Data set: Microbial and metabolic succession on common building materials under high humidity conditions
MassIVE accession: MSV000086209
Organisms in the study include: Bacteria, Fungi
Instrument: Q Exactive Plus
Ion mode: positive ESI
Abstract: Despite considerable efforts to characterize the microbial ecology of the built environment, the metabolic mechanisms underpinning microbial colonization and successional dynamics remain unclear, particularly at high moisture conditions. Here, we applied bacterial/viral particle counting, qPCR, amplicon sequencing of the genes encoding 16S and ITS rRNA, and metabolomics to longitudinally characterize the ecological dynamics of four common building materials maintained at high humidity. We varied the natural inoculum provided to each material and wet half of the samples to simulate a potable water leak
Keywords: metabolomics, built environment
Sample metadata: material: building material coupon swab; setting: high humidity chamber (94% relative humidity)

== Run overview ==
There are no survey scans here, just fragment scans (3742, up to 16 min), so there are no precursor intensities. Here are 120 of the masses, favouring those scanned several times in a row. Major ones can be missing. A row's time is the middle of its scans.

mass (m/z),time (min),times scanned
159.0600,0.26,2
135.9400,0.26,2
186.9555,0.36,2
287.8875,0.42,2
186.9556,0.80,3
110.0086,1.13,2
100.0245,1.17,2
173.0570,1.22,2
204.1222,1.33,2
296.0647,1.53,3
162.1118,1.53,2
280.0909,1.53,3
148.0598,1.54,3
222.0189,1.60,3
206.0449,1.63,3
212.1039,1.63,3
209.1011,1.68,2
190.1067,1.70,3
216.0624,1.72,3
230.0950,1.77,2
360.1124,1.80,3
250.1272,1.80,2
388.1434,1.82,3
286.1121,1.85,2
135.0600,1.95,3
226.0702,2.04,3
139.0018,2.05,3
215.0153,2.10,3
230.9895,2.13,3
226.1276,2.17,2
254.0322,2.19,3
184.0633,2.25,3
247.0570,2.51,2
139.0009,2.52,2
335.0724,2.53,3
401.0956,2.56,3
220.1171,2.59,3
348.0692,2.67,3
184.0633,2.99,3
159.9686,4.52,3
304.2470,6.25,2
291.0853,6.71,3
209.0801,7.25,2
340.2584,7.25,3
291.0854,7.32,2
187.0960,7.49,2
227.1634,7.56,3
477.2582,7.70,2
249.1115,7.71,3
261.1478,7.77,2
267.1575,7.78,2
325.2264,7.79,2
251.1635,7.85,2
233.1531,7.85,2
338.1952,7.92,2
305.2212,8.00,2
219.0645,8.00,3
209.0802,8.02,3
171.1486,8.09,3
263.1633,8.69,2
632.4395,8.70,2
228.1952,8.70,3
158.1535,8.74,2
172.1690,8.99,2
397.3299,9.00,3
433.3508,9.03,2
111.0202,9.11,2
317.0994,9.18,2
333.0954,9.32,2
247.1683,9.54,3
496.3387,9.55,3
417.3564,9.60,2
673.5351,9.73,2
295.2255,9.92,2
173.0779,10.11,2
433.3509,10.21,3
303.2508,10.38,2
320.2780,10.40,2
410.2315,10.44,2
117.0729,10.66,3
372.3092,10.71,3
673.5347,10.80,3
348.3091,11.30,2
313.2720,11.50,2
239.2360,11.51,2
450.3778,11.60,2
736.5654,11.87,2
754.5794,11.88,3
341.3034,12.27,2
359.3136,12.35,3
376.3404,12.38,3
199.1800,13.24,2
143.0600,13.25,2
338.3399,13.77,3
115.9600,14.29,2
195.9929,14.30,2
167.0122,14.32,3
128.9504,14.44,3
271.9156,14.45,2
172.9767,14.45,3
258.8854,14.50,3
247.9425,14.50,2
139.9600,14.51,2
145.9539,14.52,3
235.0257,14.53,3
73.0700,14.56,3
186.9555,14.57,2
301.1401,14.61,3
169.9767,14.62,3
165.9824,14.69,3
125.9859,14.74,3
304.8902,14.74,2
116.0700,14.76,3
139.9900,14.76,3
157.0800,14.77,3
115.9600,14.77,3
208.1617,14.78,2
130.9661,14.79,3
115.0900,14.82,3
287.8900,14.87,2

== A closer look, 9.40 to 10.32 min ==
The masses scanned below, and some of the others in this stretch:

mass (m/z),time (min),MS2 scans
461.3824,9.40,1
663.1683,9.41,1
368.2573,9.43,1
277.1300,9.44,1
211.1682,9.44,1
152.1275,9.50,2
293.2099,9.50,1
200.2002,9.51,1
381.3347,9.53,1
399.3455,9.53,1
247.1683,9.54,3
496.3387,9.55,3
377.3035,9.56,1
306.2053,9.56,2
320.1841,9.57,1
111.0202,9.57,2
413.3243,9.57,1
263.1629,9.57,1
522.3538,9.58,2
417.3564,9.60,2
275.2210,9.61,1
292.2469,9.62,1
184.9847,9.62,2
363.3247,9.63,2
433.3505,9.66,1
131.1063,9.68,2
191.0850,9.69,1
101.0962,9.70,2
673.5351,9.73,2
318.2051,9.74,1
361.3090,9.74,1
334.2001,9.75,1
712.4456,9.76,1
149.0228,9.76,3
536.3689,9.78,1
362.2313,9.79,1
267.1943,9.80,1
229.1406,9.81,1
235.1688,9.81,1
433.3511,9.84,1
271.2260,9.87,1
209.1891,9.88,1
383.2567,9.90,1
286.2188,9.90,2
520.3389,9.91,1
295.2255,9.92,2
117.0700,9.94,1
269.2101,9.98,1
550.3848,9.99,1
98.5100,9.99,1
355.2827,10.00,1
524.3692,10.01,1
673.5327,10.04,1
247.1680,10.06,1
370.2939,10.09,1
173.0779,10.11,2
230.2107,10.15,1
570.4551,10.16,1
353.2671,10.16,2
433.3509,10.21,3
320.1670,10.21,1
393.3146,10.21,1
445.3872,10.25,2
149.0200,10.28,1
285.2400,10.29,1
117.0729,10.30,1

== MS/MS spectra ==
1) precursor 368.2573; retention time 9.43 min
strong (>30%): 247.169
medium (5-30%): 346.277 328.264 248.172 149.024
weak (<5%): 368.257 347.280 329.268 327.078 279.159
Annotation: Ion formula probably C24H34NO2+.
Peaks:
  247.169 C16H23O2+ (loss of C8H11N)
  368.257 precursor
Possible structures for C24H33NO2 [M+H]+ (probability):
  COc1ccc(C2(CCNC(C)c3ccccc3)CCOC(C)(C)C2)cc1, p=0.13
  COc1ccccc1C1(CCNC(C)c2ccccc2)CCOC(C)(C)C1, p=0.11
  4-hydroxy-3-(2-methyloctan-2-yl)-N-(2-phenylethyl)benzamide, CCCCCCC(C)(C)c1cc(C(=O)NCCc2ccccc2)ccc1O, p=0.05
  other, p=0.71

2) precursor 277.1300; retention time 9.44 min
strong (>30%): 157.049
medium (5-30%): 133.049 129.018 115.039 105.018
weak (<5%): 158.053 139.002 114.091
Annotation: Fragments with one fitting formula: 115.039 C5H7O3+, 105.018 C3H5O4+.

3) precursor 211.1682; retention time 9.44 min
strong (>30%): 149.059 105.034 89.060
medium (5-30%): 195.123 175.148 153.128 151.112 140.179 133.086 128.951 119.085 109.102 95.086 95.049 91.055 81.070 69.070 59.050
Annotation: Likely formula C13H22O2 ([M+H]+, ion C13H23O2+). Much of the strong signal is not assigned to this ion.

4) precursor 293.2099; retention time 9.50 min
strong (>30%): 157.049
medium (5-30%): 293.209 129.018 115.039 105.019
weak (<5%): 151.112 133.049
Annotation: The ion is C18H29O3+. A better scan would help confirm this. Much of the strong signal is not assigned to this ion.

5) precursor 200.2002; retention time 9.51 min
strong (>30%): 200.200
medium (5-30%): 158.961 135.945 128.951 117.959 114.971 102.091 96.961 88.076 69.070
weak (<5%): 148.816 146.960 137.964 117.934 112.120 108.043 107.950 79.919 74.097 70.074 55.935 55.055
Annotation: Likely formula C12H25NO ([M+H]+, ion C12H26NO+).

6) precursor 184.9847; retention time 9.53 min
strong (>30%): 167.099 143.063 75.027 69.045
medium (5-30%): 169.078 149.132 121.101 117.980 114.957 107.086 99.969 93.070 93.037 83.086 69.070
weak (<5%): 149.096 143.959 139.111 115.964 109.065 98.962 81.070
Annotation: Not annotated.

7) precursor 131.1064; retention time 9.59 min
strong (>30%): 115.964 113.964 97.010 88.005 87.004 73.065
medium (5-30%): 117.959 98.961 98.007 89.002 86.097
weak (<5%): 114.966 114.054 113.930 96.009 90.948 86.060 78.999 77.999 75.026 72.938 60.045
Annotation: Likely formula C7H14O2 ([M+H]+, ion C7H15O2+). Much of the strong signal is not assigned to this ion.

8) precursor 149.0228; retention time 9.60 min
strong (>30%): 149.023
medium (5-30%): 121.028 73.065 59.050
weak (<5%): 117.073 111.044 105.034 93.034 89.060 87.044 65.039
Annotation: The ion is C8H5O3+.

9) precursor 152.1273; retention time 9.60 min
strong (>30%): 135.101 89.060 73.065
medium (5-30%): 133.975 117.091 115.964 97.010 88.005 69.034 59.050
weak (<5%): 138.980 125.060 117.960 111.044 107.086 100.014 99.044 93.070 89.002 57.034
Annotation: [M+NH4]+ of C6H14O3, probably 2-(2-Ethoxyethoxy)ethanol, CCOCCOCCO. Likely class: Organooxygen compounds.
Peaks:
  57.034 C3H5O+
  59.050 C3H7O+
  69.034 C4H5O+
  73.065 C4H9O+
  89.060 C4H9O2+
  117.091 C6H13O2+ (loss of H2O + NH3)
  135.101 C6H15O3+ (loss of NH3)
Possible structures for C6H14O3 [M+NH4]+ (probability):
  2-(2-Ethoxyethoxy)ethanol, CCOCCOCCO, p=0.77
  other, p=0.23

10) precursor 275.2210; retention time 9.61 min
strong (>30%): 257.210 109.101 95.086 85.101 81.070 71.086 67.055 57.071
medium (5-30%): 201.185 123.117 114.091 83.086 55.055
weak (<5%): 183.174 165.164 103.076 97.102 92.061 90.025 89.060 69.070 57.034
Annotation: [M+H]+ of MG 12:0, C15H30O4.
Peaks:
  55.055 C4H7+
  57.034 C3H5O+
  57.071 C4H9+
  67.055 C5H7+
  69.070 C5H9+
  71.086 C5H11+
  81.070 C6H9+
  83.086 C6H11+ (loss of C9H20O4)
  85.101 C6H13+ (loss of C9H18O4)
  95.086 C7H11+
  97.102 C7H13+ (loss of C8H18O4)
  109.101 C8H13+
  123.117 C9H15+
  201.185 C12H25O2+ (loss of C3H6O2)
  257.210 C15H29O3+ (loss of H2O)

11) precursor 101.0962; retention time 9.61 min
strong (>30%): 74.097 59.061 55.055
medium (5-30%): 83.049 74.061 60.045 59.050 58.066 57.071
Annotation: Likely formula C6H12O ([M+H]+, ion C6H13O+). Much of the strong signal is not assigned to this ion.

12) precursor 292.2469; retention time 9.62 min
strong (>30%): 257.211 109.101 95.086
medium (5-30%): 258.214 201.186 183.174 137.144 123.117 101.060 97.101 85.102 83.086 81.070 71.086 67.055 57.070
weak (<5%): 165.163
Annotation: Elutes with scan 10, and the two masses fit one molecule, C15H30O4, as [M+H]+ there and [M+NH4]+ here. Probably MG 12:0, C15H30O4, as [M+NH4]+.
Peaks:
  57.070 C4H9+
  67.055 C5H7+
  71.086 C5H11+
  81.070 C6H9+
  83.086 C6H11+
  85.102 C6H13+
  95.086 C7H11+
  97.101 C7H13+
  101.060 C5H9O2+
  109.101 C8H13+
  123.117 C9H15+
  165.163 C12H21+
  183.174 C12H23O+
  257.211 C15H29O3+ (loss of H2O + NH3)

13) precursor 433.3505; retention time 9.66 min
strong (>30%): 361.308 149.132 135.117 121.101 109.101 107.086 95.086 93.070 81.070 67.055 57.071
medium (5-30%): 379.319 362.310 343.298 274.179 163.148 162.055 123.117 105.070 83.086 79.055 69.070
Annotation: Likely formula C24H48O6 ([M+H]+, ion C24H49O6+).
Peaks:
  57.071 C4H9+
  67.055 C5H7+
  69.070 C5H9+
  79.055 C6H7+
  81.070 C6H9+
  83.086 C6H11+
  93.070 C7H9+
  95.086 C7H11+
  105.070 C8H9+
  107.086 C8H11+
  109.101 C8H13+
  121.101 C9H13+
  123.117 C9H15+
  135.117 C10H15+
  149.132 C11H17+
  163.148 C12H19+
  343.298 C24H39O+
  361.308 C24H41O2+
  379.319 C24H43O3+ (loss of 3 H2O)
Possible structures for C24H48O6 [M+H]+ (probability):
  CCCCCCCC(O)C(O)CCC(O)C(O)CCCCCCCCCCC(=O)O (in silico), p=0.06
  Tetrasclerol F, CCCCCCCCCC(O)C(O)CCC(O)C(O)CCCCCCCCC(=O)O, p=0.04
  other, p=0.90

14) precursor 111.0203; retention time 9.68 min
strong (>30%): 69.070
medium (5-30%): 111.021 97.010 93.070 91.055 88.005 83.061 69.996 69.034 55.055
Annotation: Ion formula probably C4H8KO+. This ion alone may not settle the call.

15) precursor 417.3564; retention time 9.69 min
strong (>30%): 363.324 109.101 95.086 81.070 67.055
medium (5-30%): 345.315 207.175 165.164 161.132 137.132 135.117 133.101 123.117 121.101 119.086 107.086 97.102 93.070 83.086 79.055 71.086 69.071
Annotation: Likely formula C24H48O5 ([M+H]+, ion C24H49O5+).
Peaks:
  67.055 C5H7+
  69.071 C5H9+
  71.086 C5H11+
  79.055 C6H7+
  81.070 C6H9+
  83.086 C6H11+
  93.070 C7H9+
  95.086 C7H11+
  97.102 C7H13+
  107.086 C8H11+
  109.101 C8H13+
  119.086 C9H11+
  121.101 C9H13+
  123.117 C9H15+
  133.101 C10H13+
  135.117 C10H15+
  137.132 C10H17+
  161.132 C12H17+
  165.164 C12H21+
  207.175 C14H23O+
  345.315 C24H41O+
  363.324 C24H43O2+ (loss of 3 H2O)

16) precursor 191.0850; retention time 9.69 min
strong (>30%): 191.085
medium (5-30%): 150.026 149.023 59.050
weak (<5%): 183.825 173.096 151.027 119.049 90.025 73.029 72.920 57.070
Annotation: Fragments with one fitting formula: 59.050 C3H7O+, 57.070 C4H9+.

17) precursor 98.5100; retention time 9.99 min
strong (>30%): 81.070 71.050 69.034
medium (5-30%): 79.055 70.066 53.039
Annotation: No annotation.

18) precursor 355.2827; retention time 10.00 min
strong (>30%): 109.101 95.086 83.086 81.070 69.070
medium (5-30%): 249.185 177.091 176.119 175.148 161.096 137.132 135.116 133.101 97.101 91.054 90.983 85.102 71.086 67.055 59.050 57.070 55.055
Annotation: The ion is C21H39O4+.
Peaks:
  55.055 C4H7+
  57.070 C4H9+
  59.050 C3H7O+
  67.055 C5H7+
  69.070 C5H9+
  71.086 C5H11+
  81.070 C6H9+
  83.086 C6H11+
  85.102 C6H13+
  91.054 C7H7+
  95.086 C7H11+
  97.101 C7H13+
  109.101 C8H13+
  133.101 C10H13+
  135.116 C10H15+
  137.132 C10H17+
  161.096 C11H13O+
  175.148 C13H19+
  177.091 C11H13O2+

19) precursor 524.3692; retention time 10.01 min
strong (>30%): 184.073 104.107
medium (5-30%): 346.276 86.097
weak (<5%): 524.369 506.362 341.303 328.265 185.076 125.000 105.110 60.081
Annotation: LPC 18:0, C26H54NO7P, [M+H]+; lysophosphatidylcholine by its class-specific fragments.
Peaks:
  86.097 C5H12N+
  104.107 C5H14NO+
  184.073 C5H15NO4P+
  524.369 precursor

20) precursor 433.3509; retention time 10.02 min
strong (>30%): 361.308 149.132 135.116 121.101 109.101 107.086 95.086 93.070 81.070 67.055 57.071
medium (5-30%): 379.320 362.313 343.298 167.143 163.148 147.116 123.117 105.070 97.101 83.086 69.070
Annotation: Likely formula C24H48O6 ([M+H]+, ion C24H49O6+).
Peaks:
  57.071 C4H9+
  67.055 C5H7+
  69.070 C5H9+
  81.070 C6H9+
  83.086 C6H11+
  93.070 C7H9+
  95.086 C7H11+
  97.101 C7H13+
  105.070 C8H9+
  107.086 C8H11+
  109.101 C8H13+
  121.101 C9H13+
  123.117 C9H15+
  135.116 C10H15+
  147.116 C11H15+
  149.132 C11H17+
  163.148 C12H19+
  167.143 C11H19O+
  343.298 C24H39O+
  361.308 C24H41O2+
  379.320 C24H43O3+ (loss of 3 H2O)
Possible structures for C24H48O6 [M+H]+ (probability):
  CCCCCCCC(O)C(O)CCC(O)C(O)CCCCCCCCCCC(=O)O (in silico), p=0.06
  Tetrasclerol F, CCCCCCCCCC(O)C(O)CCC(O)C(O)CCCCCCCCC(=O)O, p=0.04
  other, p=0.90

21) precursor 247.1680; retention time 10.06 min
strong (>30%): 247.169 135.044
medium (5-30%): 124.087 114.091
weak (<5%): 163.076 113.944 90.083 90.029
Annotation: Likely formula C16H22O2 ([M+H]+, ion C16H23O2+).
Peaks:
  135.044 C8H7O2+ (loss of C8H16)
  163.076 C10H11O2+ (loss of C6H12)
  247.169 precursor

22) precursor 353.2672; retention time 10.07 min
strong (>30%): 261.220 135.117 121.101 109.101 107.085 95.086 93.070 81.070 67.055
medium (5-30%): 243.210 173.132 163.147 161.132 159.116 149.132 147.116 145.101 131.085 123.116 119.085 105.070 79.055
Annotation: [M+H]+ of MG 18:3, C21H36O4.
Peaks:
  67.055 C5H7+
  79.055 C6H7+
  81.070 C6H9+
  93.070 C7H9+
  95.086 C7H11+
  105.070 C8H9+
  107.085 C8H11+
  109.101 C8H13+
  119.085 C9H11+
  121.101 C9H13+
  123.116 C9H15+
  131.085 C10H11+
  135.117 C10H15+
  145.101 C11H13+
  147.116 C11H15+
  149.132 C11H17+
  159.116 C12H15+
  161.132 C12H17+ (loss of C9H20O4)
  163.147 C12H19+ (loss of C9H18O4)
  173.132 C13H17+
  243.210 C18H27+
  261.220 C18H29O+ (loss of C3H8O3)

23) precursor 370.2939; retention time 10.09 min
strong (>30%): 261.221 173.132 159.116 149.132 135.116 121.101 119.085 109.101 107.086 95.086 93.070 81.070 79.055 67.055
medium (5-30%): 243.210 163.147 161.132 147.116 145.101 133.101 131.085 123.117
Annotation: Comes out with scan 22, and the two masses fit one molecule, C21H36O4, as [M+H]+ there and [M+NH4]+ here. Tentative: MG 18:3 (C21H36O4, [M+NH4]+). Compound class: monoacylglycerol.
Peaks:
  79.055 C6H7+
  81.070 C6H9+
  93.070 C7H9+
  95.086 C7H11+
  107.086 C8H11+
  109.101 C8H13+
  119.085 C9H11+
  121.101 C9H13+
  123.117 C9H15+
  131.085 C10H11+
  133.101 C10H13+
  135.116 C10H15+
  145.101 C11H13+
  147.116 C11H15+
  149.132 C11H17+
  159.116 C12H15+
  161.132 C12H17+
  163.147 C12H19+
  173.132 C13H17+
  243.210 C18H27+
  261.221 C18H29O+

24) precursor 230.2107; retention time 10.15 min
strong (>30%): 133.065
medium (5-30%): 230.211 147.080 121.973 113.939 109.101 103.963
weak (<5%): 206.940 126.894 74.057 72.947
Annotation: Ion formula probably C13H28NO2+. Much of the strong signal is not assigned to this ion.

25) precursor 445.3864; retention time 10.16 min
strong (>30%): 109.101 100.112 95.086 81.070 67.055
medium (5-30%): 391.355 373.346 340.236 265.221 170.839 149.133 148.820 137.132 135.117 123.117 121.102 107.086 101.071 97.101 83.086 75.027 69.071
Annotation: Likely formula C26H52O5 ([M+H]+, ion C26H53O5+).
Peaks:
  67.055 C5H7+
  69.071 C5H9+
  81.070 C6H9+
  83.086 C6H11+
  95.086 C7H11+
  97.101 C7H13+
  107.086 C8H11+
  109.101 C8H13+
  121.102 C9H13+
  123.117 C9H15+
  135.117 C10H15+
  137.132 C10H17+
  149.133 C11H17+
  373.346 C26H45O+
  391.355 C26H47O2+ (loss of 3 H2O)

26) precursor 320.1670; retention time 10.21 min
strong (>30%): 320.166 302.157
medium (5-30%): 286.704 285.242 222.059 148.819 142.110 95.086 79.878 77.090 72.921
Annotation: Neutral losses: H2O to 302.157. Fragments with one fitting formula: 95.086 C7H11+.

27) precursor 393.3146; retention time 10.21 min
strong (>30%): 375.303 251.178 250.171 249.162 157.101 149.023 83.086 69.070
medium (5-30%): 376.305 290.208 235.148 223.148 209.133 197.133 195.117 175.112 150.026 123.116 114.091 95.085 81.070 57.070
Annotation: The ion is C28H41O+.
Peaks:
  57.070 C4H9+
  69.070 C5H9+
  81.070 C6H9+
  83.086 C6H11+
  95.085 C7H11+
  123.116 C9H15+
  157.101 C12H13+
  175.112 C12H15O+
  195.117 C15H15+ (loss of C13H26O)
  197.133 C15H17+ (loss of C13H24O)
  209.133 C16H17+ (loss of C12H24O)
  223.148 C17H19+ (loss of C11H22O)
  235.148 C18H19+ (loss of C10H22O)
  249.162 C19H21+ (loss of C9H20O)
  250.171 C19H22+•
  251.178 C19H23+ (loss of C9H18O)
  375.303 C28H39+ (loss of H2O)

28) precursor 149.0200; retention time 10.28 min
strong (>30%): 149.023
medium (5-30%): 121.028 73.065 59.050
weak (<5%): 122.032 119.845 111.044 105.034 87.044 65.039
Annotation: The ion is C8H5O3+.

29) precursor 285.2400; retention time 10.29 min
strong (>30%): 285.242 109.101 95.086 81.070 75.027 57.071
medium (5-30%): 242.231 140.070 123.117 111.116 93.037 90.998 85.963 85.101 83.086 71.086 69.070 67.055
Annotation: The ion is C17H33O3+. Likely class: Glycerolipids.
Peaks:
  57.071 C4H9+
  67.055 C5H7+
  69.070 C5H9+
  71.086 C5H11+
  81.070 C6H9+
  83.086 C6H11+
  85.101 C6H13+
  95.086 C7H11+ (loss of C10H22O3)
  109.101 C8H13+ (loss of C9H20O3)
  111.116 C8H15+ (loss of C9H18O3)
  123.117 C9H15+ (loss of C8H18O3)
  285.242 precursor

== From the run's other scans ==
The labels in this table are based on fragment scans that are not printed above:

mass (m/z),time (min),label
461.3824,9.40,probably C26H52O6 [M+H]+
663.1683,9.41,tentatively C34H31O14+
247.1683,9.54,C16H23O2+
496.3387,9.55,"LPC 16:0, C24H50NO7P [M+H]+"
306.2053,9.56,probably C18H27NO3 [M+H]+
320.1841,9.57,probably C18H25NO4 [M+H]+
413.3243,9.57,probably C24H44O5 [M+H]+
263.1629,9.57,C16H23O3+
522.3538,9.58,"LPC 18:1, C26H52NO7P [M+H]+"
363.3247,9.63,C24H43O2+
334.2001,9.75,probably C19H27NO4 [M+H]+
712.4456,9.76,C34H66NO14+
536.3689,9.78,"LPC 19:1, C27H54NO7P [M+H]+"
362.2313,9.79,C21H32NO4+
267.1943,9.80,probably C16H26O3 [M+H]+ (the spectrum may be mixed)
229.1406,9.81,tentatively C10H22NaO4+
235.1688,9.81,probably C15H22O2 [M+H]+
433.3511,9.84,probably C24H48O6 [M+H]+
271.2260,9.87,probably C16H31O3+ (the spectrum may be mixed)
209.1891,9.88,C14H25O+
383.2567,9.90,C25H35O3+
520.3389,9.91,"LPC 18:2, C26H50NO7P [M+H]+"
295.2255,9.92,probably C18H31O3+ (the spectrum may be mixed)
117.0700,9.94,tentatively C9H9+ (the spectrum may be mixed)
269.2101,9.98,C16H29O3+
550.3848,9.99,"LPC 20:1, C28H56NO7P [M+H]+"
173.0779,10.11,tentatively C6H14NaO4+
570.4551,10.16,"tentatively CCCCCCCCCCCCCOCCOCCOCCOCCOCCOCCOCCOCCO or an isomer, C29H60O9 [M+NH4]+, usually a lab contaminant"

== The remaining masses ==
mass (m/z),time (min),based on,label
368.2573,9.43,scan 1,tentatively C24H34NO2+
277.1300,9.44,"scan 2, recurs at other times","no label (perhaps background, or a peak's tail)"
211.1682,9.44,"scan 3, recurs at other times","probably C13H22O2 [M+H]+ (the spectrum may be mixed) (perhaps background, or a peak's tail)"
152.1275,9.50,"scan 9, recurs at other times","likely 2-(2-Ethoxyethoxy)ethanol, C6H14O3 [M+NH4]+, usually a lab contaminant (perhaps background, or a peak's tail)"
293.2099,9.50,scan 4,probably C18H29O3+ (the spectrum may be mixed)
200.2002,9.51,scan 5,probably C12H25NO [M+H]+
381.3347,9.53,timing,probably [M+H-2H2O]+ of the molecule that gives 417.3564 (C24H48O5)
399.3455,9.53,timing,probably [M+H-H2O]+ of the molecule that gives 417.3564 (C24H48O5)
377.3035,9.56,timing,probably [M+H-2H2O]+ of the molecule that gives 413.3243 (C24H44O5)
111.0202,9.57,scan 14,tentatively C4H8KO+
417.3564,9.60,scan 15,probably C24H48O5 [M+H]+
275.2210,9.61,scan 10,"MG 12:0, C15H30O4 [M+H]+"
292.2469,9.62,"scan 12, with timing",probably [M+NH4]+ of the molecule that gives 275.2210 (MG 12:0)
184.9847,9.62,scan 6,no label
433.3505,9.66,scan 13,probably C24H48O6 [M+H]+
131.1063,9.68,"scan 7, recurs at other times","probably C7H14O2 [M+H]+ (the spectrum may be mixed) (perhaps background, or a peak's tail)"
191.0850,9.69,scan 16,no label
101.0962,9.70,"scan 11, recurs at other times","probably C6H12O [M+H]+ (the spectrum may be mixed) (perhaps background, or a peak's tail)"
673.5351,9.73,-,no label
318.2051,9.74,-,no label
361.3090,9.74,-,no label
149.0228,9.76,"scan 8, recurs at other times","probably C8H5O3+ (perhaps background, or a peak's tail)"
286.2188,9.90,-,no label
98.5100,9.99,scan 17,no label
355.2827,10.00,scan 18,C21H39O4+
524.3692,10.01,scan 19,"LPC 18:0, C26H54NO7P [M+H]+"
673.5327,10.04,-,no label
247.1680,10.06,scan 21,probably C16H22O2 [M+H]+
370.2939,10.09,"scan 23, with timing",probably [M+NH4]+ of the molecule that gives 353.2671 (MG 18:3)
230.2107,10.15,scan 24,tentatively C13H28NO2+ (the spectrum may be mixed)
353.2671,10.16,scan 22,"MG 18:3, C21H36O4 [M+H]+"
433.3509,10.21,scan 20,probably C24H48O6 [M+H]+
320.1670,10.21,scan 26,no label
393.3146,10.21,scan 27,C28H41O+
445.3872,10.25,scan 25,probably C26H52O5 [M+H]+
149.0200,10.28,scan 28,probably C8H5O3+
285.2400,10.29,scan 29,C17H33O3+
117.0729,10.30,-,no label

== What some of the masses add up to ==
- At 9.57 min, 2 masses probably come from one molecule, C24H44O5: 413.3243 [M+H]+ and 377.3035 [M+H-2H2O]+.
- At 9.60 min, 3 masses probably come from one molecule, C24H48O5: 417.3564 [M+H]+, 399.3455 [M+H-H2O]+ and 381.3347 [M+H-2H2O]+.
- At 9.61 min, 2 masses probably come from one molecule, MG 12:0 (C15H30O4): 275.2210 [M+H]+ and 292.2469 [M+NH4]+.
- At 10.16 min, 2 masses probably come from one molecule, MG 18:3 (C21H36O4): 353.2671 [M+H]+ and 370.2939 [M+NH4]+.